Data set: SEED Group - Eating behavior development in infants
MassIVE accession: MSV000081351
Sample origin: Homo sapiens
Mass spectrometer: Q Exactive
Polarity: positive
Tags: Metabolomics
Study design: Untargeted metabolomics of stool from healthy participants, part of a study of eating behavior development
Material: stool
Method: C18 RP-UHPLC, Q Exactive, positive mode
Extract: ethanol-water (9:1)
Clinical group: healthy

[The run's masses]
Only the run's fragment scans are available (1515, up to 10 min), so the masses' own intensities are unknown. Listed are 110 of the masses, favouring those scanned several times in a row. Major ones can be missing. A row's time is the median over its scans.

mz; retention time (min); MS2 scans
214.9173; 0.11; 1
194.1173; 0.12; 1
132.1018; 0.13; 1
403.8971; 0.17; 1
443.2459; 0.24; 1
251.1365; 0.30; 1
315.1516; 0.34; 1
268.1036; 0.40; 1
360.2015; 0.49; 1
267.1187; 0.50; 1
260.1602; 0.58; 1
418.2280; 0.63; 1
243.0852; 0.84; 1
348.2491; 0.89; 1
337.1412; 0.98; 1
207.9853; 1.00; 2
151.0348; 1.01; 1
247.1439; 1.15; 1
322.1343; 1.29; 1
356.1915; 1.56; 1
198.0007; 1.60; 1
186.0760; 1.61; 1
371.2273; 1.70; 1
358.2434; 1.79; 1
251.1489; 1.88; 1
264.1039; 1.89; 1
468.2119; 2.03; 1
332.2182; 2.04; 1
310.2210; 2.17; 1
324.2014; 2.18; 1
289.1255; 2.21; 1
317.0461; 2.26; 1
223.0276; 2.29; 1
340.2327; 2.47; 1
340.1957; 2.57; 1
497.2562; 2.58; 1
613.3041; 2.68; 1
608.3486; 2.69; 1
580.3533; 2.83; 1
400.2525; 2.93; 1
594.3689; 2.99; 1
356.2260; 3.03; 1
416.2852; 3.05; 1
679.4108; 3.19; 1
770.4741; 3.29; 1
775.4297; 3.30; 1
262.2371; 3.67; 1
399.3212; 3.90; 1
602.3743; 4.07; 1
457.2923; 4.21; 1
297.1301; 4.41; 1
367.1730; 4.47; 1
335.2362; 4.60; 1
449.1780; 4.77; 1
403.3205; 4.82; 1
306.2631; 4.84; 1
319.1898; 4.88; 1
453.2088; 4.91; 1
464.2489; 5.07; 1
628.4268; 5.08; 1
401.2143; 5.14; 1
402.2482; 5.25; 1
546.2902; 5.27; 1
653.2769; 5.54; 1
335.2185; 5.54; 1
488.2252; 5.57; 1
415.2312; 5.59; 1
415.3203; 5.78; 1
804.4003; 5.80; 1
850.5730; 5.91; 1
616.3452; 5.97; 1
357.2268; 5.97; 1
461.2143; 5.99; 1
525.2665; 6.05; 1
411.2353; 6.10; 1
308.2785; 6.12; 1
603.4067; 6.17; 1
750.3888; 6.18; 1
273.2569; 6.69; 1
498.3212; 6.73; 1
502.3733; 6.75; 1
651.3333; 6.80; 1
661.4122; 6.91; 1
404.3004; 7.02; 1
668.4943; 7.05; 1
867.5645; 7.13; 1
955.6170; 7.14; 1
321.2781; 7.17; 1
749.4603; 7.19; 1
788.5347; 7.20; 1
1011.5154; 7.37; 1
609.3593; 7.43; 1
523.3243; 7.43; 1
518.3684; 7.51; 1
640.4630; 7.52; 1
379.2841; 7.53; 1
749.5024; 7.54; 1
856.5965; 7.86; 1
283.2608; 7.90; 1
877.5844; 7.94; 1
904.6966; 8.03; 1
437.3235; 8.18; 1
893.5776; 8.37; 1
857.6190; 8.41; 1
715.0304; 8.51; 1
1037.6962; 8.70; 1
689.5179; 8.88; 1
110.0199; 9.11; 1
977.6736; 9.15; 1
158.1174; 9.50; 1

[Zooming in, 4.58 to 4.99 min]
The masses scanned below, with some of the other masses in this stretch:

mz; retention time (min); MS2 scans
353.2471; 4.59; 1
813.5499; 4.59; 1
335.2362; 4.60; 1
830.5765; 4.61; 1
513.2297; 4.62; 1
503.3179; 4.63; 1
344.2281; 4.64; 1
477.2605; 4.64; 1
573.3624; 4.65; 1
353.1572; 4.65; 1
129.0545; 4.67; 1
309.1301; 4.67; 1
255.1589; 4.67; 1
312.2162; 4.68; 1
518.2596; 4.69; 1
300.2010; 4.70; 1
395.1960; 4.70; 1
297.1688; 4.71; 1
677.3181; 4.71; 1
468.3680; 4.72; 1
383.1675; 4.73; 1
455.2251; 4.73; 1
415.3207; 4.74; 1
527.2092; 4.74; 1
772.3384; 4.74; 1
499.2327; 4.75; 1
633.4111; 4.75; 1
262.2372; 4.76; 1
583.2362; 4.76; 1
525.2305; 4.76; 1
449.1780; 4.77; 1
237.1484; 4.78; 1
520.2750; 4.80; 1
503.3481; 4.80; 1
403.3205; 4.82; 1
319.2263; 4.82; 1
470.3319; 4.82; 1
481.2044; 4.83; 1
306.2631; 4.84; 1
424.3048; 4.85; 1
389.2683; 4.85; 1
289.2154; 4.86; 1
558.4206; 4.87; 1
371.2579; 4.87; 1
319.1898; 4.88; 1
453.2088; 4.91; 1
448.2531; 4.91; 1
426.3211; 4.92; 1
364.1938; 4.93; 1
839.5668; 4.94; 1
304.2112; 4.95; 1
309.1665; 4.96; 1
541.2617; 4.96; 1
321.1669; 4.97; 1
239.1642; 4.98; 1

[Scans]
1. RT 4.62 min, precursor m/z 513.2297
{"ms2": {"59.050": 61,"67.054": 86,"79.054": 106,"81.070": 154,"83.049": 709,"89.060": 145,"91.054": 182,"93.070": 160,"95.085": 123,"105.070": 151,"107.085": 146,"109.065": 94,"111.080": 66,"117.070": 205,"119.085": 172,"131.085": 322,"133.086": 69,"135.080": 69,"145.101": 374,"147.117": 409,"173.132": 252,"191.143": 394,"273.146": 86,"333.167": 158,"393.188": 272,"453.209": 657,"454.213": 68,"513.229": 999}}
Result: Ion C23H38NaO11+, likely [M+Na]+ of C23H38O11; structure open. Another ion of the same compound would help confirm this.
Assigned peaks: 59.050 = C3H7O+ | 67.054 = C5H7+ | 79.054 = C6H7+ | 81.070 = C6H9+ | 83.049 = C5H7O+ | 89.060 = C4H9O2+ | 91.054 = C7H7+ | 93.070 = C7H9+ | 95.085 = C7H11+ | 105.070 = C8H9+ | 107.085 = C8H11+ | 109.065 = C7H9O+ | 111.080 = C7H11O+ | 117.070 = C9H9+ | 119.085 = C9H11+ | 131.085 = C10H11+ | 135.080 = C9H11O+ | 145.101 = C11H13+ | 147.117 = C11H15+ | 173.132 = C13H17+ | 191.143 = C13H19O+ | 273.146 = C15H22NaO3+ | 333.167 = C17H26NaO5+ | 393.188 = C19H30NaO7+ | 453.209 = C21H34NaO9+ (loss of C2H4O2) | 513.229 = precursor

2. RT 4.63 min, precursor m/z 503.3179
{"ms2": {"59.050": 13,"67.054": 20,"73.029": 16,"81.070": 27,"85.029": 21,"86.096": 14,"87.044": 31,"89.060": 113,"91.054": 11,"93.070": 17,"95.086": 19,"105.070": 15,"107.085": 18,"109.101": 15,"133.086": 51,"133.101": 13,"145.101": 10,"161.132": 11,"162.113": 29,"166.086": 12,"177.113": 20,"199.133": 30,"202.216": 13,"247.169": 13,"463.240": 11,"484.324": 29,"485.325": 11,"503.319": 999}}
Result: Fragments with one fitting formula: 162.113 C7H16NO3+, 161.132 C12H17+, 145.101 C11H13+, 109.101 C8H13+, 107.085 C8H11+, 105.070 C8H9+, 95.086 C7H11+, 93.070 C7H9+, 91.054 C7H7+, 89.060 C4H9O2+, 87.044 C4H7O2+, 86.096 C5H12N+, 85.029 C4H5O2+, 81.070 C6H9+, 73.029 C3H5O2+, 67.054 C5H7+, 59.050 C3H7O+. Often a marker: 89.060 (polyethylene glycol unit); isomers are possible. No confident formula. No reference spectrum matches.

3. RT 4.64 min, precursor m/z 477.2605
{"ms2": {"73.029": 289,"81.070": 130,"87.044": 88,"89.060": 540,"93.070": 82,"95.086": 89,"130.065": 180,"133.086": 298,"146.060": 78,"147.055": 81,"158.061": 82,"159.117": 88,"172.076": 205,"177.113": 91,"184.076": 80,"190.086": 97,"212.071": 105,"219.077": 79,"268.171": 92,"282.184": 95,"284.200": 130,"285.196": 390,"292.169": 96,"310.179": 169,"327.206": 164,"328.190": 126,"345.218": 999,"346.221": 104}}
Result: Ion C25H37N2O7+, likely [M+H]+ of C25H36N2O7; structure open.
Assigned peaks: 73.029 = C3H5O2+ | 81.070 = C6H9+ | 87.044 = C4H7O2+ | 93.070 = C7H9+ | 95.086 = C7H11+ | 130.065 = C9H8N+ | 146.060 = C9H8NO+ | 147.055 = C8H7N2O+ | 158.061 = C10H8NO+ | 159.117 = C12H15+ | 172.076 = C11H10NO+ | 184.076 = C12H10NO+ | 190.086 = C11H12NO2+ | 212.071 = C13H10NO2+ | 219.077 = C11H11N2O3+ | 268.171 = C18H22NO+ | 282.184 = C19H24NO+ | 284.200 = C19H26NO+ | 285.196 = C18H25N2O+ | 310.179 = C20H24NO2+ | 327.206 = C20H27N2O2+ | 328.190 = C20H26NO3+ | 345.218 = C20H29N2O3+

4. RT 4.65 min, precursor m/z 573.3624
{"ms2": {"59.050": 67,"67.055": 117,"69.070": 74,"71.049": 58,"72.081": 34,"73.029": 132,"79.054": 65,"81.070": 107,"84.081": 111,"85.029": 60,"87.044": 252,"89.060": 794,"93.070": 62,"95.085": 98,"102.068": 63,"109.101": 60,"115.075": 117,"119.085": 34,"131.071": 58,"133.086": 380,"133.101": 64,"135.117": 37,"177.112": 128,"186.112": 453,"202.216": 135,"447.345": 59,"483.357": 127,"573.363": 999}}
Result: Fragments with one fitting formula: 131.071 C6H11O3+, 115.075 C6H11O2+, 109.101 C8H13+, 95.085 C7H11+, 93.070 C7H9+, 89.060 C4H9O2+, 87.044 C4H7O2+, 85.029 C4H5O2+, 84.081 C5H10N+, 81.070 C6H9+, 79.054 C6H7+, 73.029 C3H5O2+, 71.049 C4H7O+, 69.070 C5H9+, 67.055 C5H7+, 59.050 C3H7O+. Often a marker: 89.060 (polyethylene glycol unit); isomers are possible. No confident formula. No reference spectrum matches.

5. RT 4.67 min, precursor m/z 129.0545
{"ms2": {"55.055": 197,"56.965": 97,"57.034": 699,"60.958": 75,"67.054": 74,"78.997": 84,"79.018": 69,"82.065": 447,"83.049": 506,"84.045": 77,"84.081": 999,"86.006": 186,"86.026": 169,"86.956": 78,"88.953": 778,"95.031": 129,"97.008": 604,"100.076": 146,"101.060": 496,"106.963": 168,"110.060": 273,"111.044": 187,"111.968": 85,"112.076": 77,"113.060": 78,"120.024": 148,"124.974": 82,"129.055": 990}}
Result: Mass differences fit H2O to 111.044, CO to 101.060, CH2O2 to 83.049, C2H2O3 to 55.055. Fragments with one fitting formula: 113.060 C6H9O2+, 111.044 C6H7O2+, 101.060 C5H9O2+, 84.045 C4H6NO+, 83.049 C5H7O+, 67.054 C5H7+, 57.034 C3H5O+, 55.055 C4H7+. No confident formula. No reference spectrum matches.

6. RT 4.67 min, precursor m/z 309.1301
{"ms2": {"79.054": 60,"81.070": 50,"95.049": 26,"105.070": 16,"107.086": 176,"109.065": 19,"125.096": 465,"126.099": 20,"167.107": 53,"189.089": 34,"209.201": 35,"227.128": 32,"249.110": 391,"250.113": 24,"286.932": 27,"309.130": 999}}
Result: Ion C14H22NaO6+, likely [M+Na]+ of C14H22O6; structure open. This scan alone may not settle the call.
Assigned peaks: 79.054 = C6H7+ | 81.070 = C6H9+ | 95.049 = C6H7O+ | 107.086 = C8H11+ | 109.065 = C7H9O+ | 125.096 = C8H13O+ | 167.107 = C10H15O2+ | 189.089 = C10H14NaO2+ | 227.128 = C12H19O4+ (loss of C2H3NaO2) | 249.110 = C12H18NaO4+ (loss of C2H4O2) | 309.130 = precursor

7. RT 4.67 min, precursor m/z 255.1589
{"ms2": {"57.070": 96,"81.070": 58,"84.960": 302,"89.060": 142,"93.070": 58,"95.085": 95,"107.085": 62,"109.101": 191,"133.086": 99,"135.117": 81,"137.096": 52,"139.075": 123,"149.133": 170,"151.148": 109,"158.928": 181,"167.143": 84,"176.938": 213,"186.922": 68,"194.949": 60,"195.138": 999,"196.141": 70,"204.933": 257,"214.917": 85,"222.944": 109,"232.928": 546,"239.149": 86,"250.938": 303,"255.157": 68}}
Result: Ion C14H23O4+, likely [M+H]+ of C14H22O4; structure open. Much of the strong signal is not assigned to this ion.

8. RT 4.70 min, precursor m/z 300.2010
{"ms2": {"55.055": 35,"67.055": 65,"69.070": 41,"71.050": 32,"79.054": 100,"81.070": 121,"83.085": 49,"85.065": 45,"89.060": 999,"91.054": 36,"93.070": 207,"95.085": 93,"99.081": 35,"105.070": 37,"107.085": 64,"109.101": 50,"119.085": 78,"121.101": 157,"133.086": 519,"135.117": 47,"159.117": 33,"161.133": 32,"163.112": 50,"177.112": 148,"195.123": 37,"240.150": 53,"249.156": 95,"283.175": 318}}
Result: [M+NH4]+ of C12H26O7, probably Hexaethylene glycol, OCCOCCOCCOCCOCCOCCO. This scan alone may not settle the call.
Assigned peaks: 67.055 = C5H7+ | 69.070 = C5H9+ | 79.054 = C6H7+ | 81.070 = C6H9+ | 83.085 = C6H11+ | 85.065 = C5H9O+ | 89.060 = C4H9O2+ | 93.070 = C7H9+ | 95.085 = C7H11+ | 107.085 = C8H11+ | 109.101 = C8H13+ | 119.085 = C9H11+ | 121.101 = C9H13+ | 135.117 = C10H15+ | 163.112 = C11H15O+ | 283.175 = C12H27O7+ (loss of NH3)
Candidates for C12H26O7 [M+NH4]+, with the chance of each: Hexaethylene glycol, OCCOCCOCCOCCOCCOCCO 77% | none of these 23%

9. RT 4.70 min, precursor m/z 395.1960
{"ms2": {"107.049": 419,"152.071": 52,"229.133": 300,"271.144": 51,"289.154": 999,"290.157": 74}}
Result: Ion C23H27N2O4+, likely [M+H]+ of C23H26N2O4; structure open.
Assigned peaks: 107.049 = C7H7O+ | 152.071 = C8H10NO2+ | 229.133 = C14H17N2O+ | 271.144 = C16H19N2O2+ | 289.154 = C16H21N2O3+

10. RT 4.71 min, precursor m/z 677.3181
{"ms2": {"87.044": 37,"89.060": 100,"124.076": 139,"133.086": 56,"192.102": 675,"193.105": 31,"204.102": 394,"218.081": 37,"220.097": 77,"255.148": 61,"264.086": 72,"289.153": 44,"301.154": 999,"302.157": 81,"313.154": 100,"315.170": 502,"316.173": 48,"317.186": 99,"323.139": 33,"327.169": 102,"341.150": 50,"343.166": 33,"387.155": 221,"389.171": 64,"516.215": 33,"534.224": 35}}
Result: Fragments with one fitting formula: 124.076 C7H10NO+, 89.060 C4H9O2+. No confident formula. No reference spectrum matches.

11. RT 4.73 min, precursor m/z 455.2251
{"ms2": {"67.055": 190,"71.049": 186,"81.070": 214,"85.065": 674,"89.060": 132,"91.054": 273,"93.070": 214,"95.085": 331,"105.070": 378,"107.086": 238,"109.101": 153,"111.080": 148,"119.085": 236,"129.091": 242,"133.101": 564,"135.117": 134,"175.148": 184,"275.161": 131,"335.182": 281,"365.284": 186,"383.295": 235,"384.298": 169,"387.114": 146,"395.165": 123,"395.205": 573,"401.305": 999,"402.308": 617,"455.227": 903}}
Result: Ion C21H36NaO9+, likely [M+Na]+ of C21H36O9; structure open.
Assigned peaks: 67.055 = C5H7+ | 71.049 = C4H7O+ | 81.070 = C6H9+ | 85.065 = C5H9O+ | 89.060 = C4H9O2+ | 91.054 = C7H7+ | 93.070 = C7H9+ | 95.085 = C7H11+ | 105.070 = C8H9+ | 107.086 = C8H11+ | 109.101 = C8H13+ | 111.080 = C7H11O+ | 119.085 = C9H11+ | 129.091 = C7H13O2+ | 135.117 = C10H15+ | 175.148 = C13H19+ | 275.161 = C15H24NaO3+ | 335.182 = C17H28NaO5+ | 455.227 = precursor

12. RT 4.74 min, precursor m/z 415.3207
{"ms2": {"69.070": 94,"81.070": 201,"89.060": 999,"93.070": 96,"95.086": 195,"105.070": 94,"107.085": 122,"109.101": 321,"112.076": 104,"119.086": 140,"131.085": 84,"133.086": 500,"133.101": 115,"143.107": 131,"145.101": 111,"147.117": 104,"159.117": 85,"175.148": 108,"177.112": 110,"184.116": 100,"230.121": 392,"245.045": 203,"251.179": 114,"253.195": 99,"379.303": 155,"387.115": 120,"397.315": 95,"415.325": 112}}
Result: Ion C27H43O3+, likely [M+H]+ of C27H42O3; structure open.
Assigned peaks: 69.070 = C5H9+ | 81.070 = C6H9+ | 93.070 = C7H9+ | 95.086 = C7H11+ | 105.070 = C8H9+ | 107.085 = C8H11+ | 109.101 = C8H13+ | 119.086 = C9H11+ | 131.085 = C10H11+ | 143.107 = C8H15O2+ | 145.101 = C11H13+ | 147.117 = C11H15+ | 159.117 = C12H15+ | 175.148 = C13H19+ | 253.195 = C19H25+ | 415.325 = precursor

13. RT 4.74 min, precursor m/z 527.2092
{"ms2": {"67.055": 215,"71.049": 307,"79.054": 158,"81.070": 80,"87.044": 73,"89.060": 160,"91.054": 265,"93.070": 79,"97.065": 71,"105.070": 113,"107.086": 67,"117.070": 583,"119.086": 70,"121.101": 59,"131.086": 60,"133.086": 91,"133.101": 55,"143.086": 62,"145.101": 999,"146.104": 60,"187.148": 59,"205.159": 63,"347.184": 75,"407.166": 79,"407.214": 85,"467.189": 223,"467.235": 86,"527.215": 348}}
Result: Mass differences fit C2H4O2 to 467.189. Fragments with one fitting formula: 145.101 C11H13+, 143.086 C11H11+, 131.086 C10H11+, 121.101 C9H13+, 119.086 C9H11+, 117.070 C9H9+, 107.086 C8H11+, 105.070 C8H9+, 97.065 C6H9O+, 93.070 C7H9+, 91.054 C7H7+, 89.060 C4H9O2+, 87.044 C4H7O2+, 81.070 C6H9+, 79.054 C6H7+, 71.049 C4H7O+, 67.055 C5H7+. Often a marker: 91.054 (benzyl or tropylium), 89.060 (polyethylene glycol unit); isomers are possible. Tentative formulas, best first: C20H35N2O14+, score 0.35; C29H35O7S+, score 0.16. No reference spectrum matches.

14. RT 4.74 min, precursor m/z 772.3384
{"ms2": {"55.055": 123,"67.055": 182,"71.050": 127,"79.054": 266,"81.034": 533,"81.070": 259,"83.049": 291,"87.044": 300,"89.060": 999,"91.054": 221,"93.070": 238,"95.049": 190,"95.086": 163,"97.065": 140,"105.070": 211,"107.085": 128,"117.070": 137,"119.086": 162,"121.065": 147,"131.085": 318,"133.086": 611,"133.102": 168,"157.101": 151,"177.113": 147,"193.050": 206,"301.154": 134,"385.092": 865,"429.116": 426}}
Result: Ion C36H54NO17+, likely [M+NH4]+ of C36H50O17; structure open. This scan alone may not settle the call.
Assigned peaks: 55.055 = C4H7+ | 67.055 = C5H7+ | 71.050 = C4H7O+ | 79.054 = C6H7+ | 81.034 = C5H5O+ | 81.070 = C6H9+ | 83.049 = C5H7O+ | 87.044 = C4H7O2+ | 89.060 = C4H9O2+ | 91.054 = C7H7+ | 93.070 = C7H9+ | 95.049 = C6H7O+ | 95.086 = C7H11+ | 97.065 = C6H9O+ | 105.070 = C8H9+ | 107.085 = C8H11+ | 117.070 = C9H9+ | 119.086 = C9H11+ | 121.065 = C8H9O+ | 131.085 = C10H11+ | 157.101 = C12H13+ | 177.113 = C8H17O4+ | 193.050 = C10H9O4+ | 385.092 = C20H17O8+

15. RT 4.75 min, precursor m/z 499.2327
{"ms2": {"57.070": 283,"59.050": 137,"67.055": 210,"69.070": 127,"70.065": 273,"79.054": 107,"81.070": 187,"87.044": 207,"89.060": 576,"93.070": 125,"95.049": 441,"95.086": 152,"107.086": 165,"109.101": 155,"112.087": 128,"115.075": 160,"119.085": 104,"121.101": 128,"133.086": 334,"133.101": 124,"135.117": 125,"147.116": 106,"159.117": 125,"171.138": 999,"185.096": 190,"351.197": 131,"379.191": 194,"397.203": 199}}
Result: Fragments with one fitting formula: 171.138 C10H19O2+, 159.117 C12H15+, 147.116 C11H15+, 135.117 C10H15+, 121.101 C9H13+, 119.085 C9H11+, 112.087 C5H10N3+, 109.101 C8H13+, 107.086 C8H11+, 95.086 C7H11+, 95.049 C6H7O+, 93.070 C7H9+, 89.060 C4H9O2+, 87.044 C4H7O2+, 81.070 C6H9+, 79.054 C6H7+, 70.065 C4H8N+, 69.070 C5H9+, 67.055 C5H7+, 59.050 C3H7O+, 57.070 C4H9+. Often a marker: 89.060 (polyethylene glycol unit), 70.065 (proline immonium); isomers are possible. No confident formula. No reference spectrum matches.

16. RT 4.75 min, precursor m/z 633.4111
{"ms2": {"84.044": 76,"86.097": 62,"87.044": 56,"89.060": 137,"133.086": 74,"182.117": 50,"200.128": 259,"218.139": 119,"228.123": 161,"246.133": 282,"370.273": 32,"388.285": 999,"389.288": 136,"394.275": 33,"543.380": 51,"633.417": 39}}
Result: Fragments with one fitting formula: 89.060 C4H9O2+, 87.044 C4H7O2+, 86.097 C5H12N+, 84.044 C4H6NO+. Tentative formulas, best first: C35H57N2O8+, score 0.25. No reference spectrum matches.

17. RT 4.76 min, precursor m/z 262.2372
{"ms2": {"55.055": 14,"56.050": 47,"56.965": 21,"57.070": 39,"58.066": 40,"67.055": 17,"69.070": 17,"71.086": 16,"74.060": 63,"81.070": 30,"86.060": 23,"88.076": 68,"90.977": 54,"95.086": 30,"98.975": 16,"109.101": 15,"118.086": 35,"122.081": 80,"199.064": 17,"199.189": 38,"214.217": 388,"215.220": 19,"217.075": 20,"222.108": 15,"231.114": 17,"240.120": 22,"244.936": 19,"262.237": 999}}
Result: Tentatively N,N-bis(2-hydroxyethyl)decan-1-amine oxide, CCCCCCCCCC[N+]([O-])(CCO)CCO or a related isomer (C14H31NO3, [M+H]+).
Assigned peaks: 56.050 = C3H6N+ | 57.070 = C4H9+ | 58.066 = C3H8N+ | 67.055 = C5H7+ | 69.070 = C5H9+ | 71.086 = C5H11+ | 74.060 = C3H8NO+ | 81.070 = C6H9+ | 86.060 = C4H8NO+ | 88.076 = C4H10NO+ | 95.086 = C7H11+ | 118.086 = C5H12NO2+ | 122.081 = C4H12NO3+ | 214.217 = C13H28NO+ (loss of CH4O2) | 262.237 = precursor

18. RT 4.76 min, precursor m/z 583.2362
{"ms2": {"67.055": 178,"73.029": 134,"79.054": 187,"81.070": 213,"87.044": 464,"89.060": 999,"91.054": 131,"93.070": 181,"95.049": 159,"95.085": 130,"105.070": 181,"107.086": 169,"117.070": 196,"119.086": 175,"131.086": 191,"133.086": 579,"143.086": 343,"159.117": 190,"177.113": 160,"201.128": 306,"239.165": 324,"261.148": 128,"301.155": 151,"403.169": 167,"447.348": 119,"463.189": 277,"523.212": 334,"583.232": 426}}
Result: Best ion formula, uncertain: C26H40NaO13+. This scan alone may not settle the call.
Assigned peaks: 67.055 = C5H7+ | 73.029 = C3H5O2+ | 79.054 = C6H7+ | 81.070 = C6H9+ | 87.044 = C4H7O2+ | 89.060 = C4H9O2+ | 91.054 = C7H7+ | 93.070 = C7H9+ | 95.049 = C6H7O+ | 95.085 = C7H11+ | 105.070 = C8H9+ | 107.086 = C8H11+ | 117.070 = C9H9+ | 119.086 = C9H11+ | 131.086 = C10H11+ | 143.086 = C11H11+ | 159.117 = C12H15+ | 177.113 = C8H17O4+ | 201.128 = C14H17O+ | 239.165 = C14H23O3+ | 261.148 = C16H21O3+ | 523.212 = C24H36NaO11+ (loss of C2H4O2) | 583.232 = precursor

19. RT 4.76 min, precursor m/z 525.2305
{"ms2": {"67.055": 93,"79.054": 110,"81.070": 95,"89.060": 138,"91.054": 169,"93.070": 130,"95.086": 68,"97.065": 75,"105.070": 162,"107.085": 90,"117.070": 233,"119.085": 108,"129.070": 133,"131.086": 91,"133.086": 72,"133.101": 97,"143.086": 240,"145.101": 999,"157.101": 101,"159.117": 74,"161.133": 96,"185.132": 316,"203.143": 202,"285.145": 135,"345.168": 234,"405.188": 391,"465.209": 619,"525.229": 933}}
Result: Ion C24H38NaO11+, likely [M+Na]+ of C24H38O11; structure open.
Assigned peaks: 67.055 = C5H7+ | 79.054 = C6H7+ | 81.070 = C6H9+ | 89.060 = C4H9O2+ | 91.054 = C7H7+ | 93.070 = C7H9+ | 95.086 = C7H11+ | 97.065 = C6H9O+ | 105.070 = C8H9+ | 107.085 = C8H11+ | 117.070 = C9H9+ | 119.085 = C9H11+ | 129.070 = C10H9+ | 131.086 = C10H11+ | 143.086 = C11H11+ | 145.101 = C11H13+ | 157.101 = C12H13+ | 159.117 = C12H15+ | 161.133 = C12H17+ | 185.132 = C14H17+ | 203.143 = C14H19O+ | 285.145 = C16H22NaO3+ | 345.168 = C18H26NaO5+ | 405.188 = C20H30NaO7+ | 465.209 = C22H34NaO9+ (loss of C2H4O2) | 525.229 = precursor

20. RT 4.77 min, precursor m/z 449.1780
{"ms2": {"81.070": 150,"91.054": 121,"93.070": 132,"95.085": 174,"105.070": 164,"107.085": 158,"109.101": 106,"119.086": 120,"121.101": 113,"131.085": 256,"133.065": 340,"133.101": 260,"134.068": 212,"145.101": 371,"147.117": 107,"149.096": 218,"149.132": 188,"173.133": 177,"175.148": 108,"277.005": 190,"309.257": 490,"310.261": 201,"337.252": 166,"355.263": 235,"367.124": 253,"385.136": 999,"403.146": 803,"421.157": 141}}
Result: Fragments with one fitting formula: 173.133 C13H17+, 149.132 C11H17+, 149.096 C10H13O+, 147.117 C11H15+, 145.101 C11H13+, 131.085 C10H11+, 121.101 C9H13+, 119.086 C9H11+, 109.101 C8H13+, 107.085 C8H11+, 105.070 C8H9+, 95.085 C7H11+, 93.070 C7H9+, 91.054 C7H7+, 81.070 C6H9+. No confident formula. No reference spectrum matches.

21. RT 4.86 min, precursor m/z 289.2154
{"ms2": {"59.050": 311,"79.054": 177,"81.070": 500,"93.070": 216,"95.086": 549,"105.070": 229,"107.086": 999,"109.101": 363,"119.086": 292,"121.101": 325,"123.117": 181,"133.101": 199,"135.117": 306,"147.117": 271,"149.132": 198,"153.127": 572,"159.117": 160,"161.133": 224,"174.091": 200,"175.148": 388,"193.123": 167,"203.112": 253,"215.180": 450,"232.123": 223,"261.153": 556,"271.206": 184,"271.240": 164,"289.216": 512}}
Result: The ion is C19H29O2+.
Assigned peaks: 59.050 = C3H7O+ | 79.054 = C6H7+ | 81.070 = C6H9+ | 93.070 = C7H9+ | 95.086 = C7H11+ | 105.070 = C8H9+ | 107.086 = C8H11+ | 109.101 = C8H13+ | 119.086 = C9H11+ | 121.101 = C9H13+ | 123.117 = C9H15+ | 135.117 = C10H15+ | 147.117 = C11H15+ | 149.132 = C11H17+ | 153.127 = C10H17O+ | 159.117 = C12H15+ | 161.133 = C12H17+ | 175.148 = C13H19+ | 193.123 = C12H17O2+ (loss of C7H12) | 215.180 = C16H23+ (loss of C3H6O2) | 271.206 = C19H27O+ (loss of H2O) | 289.216 = precursor
Candidates for C19H30O3 [M+H-H2O]+, with the chance of each: Oxandrolone, CC12COC(=O)CC1CCC1C2CCC2(C)C1CCC2(C)O 14% | none of these 86%

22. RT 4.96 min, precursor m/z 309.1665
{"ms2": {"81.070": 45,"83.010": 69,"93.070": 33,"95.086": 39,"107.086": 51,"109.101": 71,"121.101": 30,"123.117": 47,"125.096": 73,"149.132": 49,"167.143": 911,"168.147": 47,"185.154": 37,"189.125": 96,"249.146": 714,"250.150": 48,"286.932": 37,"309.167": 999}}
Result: Ion C15H26NaO5+, likely [M+Na]+ of C15H26O5; structure open. Another ion of the same compound would help confirm this.
Assigned peaks: 81.070 = C6H9+ | 83.010 = C2H4NaO2+ | 95.086 = C7H11+ | 107.086 = C8H11+ | 109.101 = C8H13+ | 123.117 = C9H15+ | 125.096 = C8H13O+ | 149.132 = C11H17+ | 167.143 = C11H19O+ | 185.154 = C11H21O2+ | 189.125 = C11H18NaO+ | 249.146 = C13H22NaO3+ (loss of C2H4O2) | 309.167 = precursor

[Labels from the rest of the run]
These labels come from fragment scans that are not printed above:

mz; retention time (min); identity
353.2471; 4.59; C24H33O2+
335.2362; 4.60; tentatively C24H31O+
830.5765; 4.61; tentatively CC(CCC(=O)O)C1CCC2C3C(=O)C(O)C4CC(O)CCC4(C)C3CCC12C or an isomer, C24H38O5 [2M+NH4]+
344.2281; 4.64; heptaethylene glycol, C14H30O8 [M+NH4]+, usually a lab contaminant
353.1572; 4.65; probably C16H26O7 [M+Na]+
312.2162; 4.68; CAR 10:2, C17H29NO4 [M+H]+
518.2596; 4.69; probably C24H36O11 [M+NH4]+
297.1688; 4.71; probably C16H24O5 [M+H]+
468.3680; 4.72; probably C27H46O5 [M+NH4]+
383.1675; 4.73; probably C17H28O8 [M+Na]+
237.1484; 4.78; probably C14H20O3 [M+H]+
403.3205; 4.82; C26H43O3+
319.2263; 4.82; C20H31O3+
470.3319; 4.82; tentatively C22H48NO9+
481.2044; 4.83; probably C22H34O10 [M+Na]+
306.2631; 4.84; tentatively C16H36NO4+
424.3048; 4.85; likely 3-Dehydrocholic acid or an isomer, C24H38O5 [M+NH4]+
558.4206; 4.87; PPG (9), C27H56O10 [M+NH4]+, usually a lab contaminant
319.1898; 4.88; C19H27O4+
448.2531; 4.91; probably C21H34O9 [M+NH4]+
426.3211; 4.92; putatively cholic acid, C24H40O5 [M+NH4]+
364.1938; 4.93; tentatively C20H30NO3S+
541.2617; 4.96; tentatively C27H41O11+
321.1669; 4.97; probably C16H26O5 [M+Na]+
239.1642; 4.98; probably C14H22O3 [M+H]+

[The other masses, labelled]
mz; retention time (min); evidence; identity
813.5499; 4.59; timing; probably [2M+H]+ of the molecule that gives 830.5765 (C24H38O5)
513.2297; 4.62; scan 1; probably C23H38O11 [M+Na]+
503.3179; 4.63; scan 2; unlabelled
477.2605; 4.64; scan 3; probably C25H36N2O7 [M+H]+
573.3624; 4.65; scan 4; unlabelled
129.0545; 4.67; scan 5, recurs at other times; unlabelled (perhaps background, or a peak's tail)
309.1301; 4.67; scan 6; probably C14H22O6 [M+Na]+
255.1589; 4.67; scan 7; probably C14H22O4 [M+H]+ (the spectrum may be mixed)
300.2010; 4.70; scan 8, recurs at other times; likely Hexaethylene glycol, C12H26O7 [M+NH4]+, usually a lab contaminant (perhaps background, or a peak's tail)
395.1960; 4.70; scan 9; probably C23H26N2O4 [M+H]+
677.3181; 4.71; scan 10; unlabelled
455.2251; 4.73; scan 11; probably C21H36O9 [M+Na]+
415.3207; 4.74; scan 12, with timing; probably [M+H-2H2O]+ of the molecule that gives 468.3680 (C27H46O5)
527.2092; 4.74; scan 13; unlabelled
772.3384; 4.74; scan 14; probably C36H50O17 [M+NH4]+
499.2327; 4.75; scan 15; unlabelled
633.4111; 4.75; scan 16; unlabelled
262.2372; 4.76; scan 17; tentatively N,N-bis(2-hydroxyethyl)decan-1-amine oxide or an isomer, C14H31NO3 [M+H]+, usually a lab contaminant
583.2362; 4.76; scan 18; tentatively C26H40NaO13+
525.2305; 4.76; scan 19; probably C24H38O11 [M+Na]+
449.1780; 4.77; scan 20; unlabelled
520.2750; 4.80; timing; probably [M+NH4]+ of the molecule that gives 525.2305 (C24H38O11)
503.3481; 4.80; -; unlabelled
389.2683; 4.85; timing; probably [M+H-H2O]+ of the molecule that gives 424.3048 (likely 3-Dehydrocholic acid or an isomer)
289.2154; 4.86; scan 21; C19H29O2+
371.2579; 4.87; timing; probably [M+H-2H2O]+ of the molecule that gives 424.3048 (likely 3-Dehydrocholic acid or an isomer)
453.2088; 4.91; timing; probably [M+Na]+ of the molecule that gives 448.2531 (C21H34O9)
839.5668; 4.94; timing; probably [2M+Na]+ of the molecule that gives 426.3211 (putatively cholic acid)
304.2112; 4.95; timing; probably [M+NH4]+ of the molecule that gives 309.1665 (C15H26O5)
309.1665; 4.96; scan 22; probably C15H26O5 [M+Na]+

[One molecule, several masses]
- At 4.61 min, 2 masses probably come from one molecule, tentatively CC(CCC(=O)O)C1CCC2C3C(=O)C(O)C4CC(O)CCC4(C)C3CCC12C or an isomer (C24H38O5): 830.5765 [2M+NH4]+ and 813.5499 [2M+H]+.
- At 4.72 min, 2 masses probably come from one molecule, C27H46O5: 468.3680 [M+NH4]+ and 415.3207 [M+H-2H2O]+.
- At 4.76 min, 2 masses probably come from one molecule, C24H38O11: 525.2305 [M+Na]+ and 520.2750 [M+NH4]+.
- At 4.85 min, 3 masses probably come from one molecule, likely 3-Dehydrocholic acid or an isomer (C24H38O5): 424.3048 [M+NH4]+, 389.2683 [M+H-H2O]+ and 371.2579 [M+H-2H2O]+.
- At 4.91 min, 2 masses probably come from one molecule, C21H34O9: 448.2531 [M+NH4]+ and 453.2088 [M+Na]+.
- At 4.92 min, 2 masses probably come from one molecule, putatively cholic acid (C24H40O5): 426.3211 [M+NH4]+ and 839.5668 [2M+Na]+.
- At 4.96 min, 2 masses probably come from one molecule, C15H26O5: 309.1665 [M+Na]+ and 304.2112 [M+NH4]+.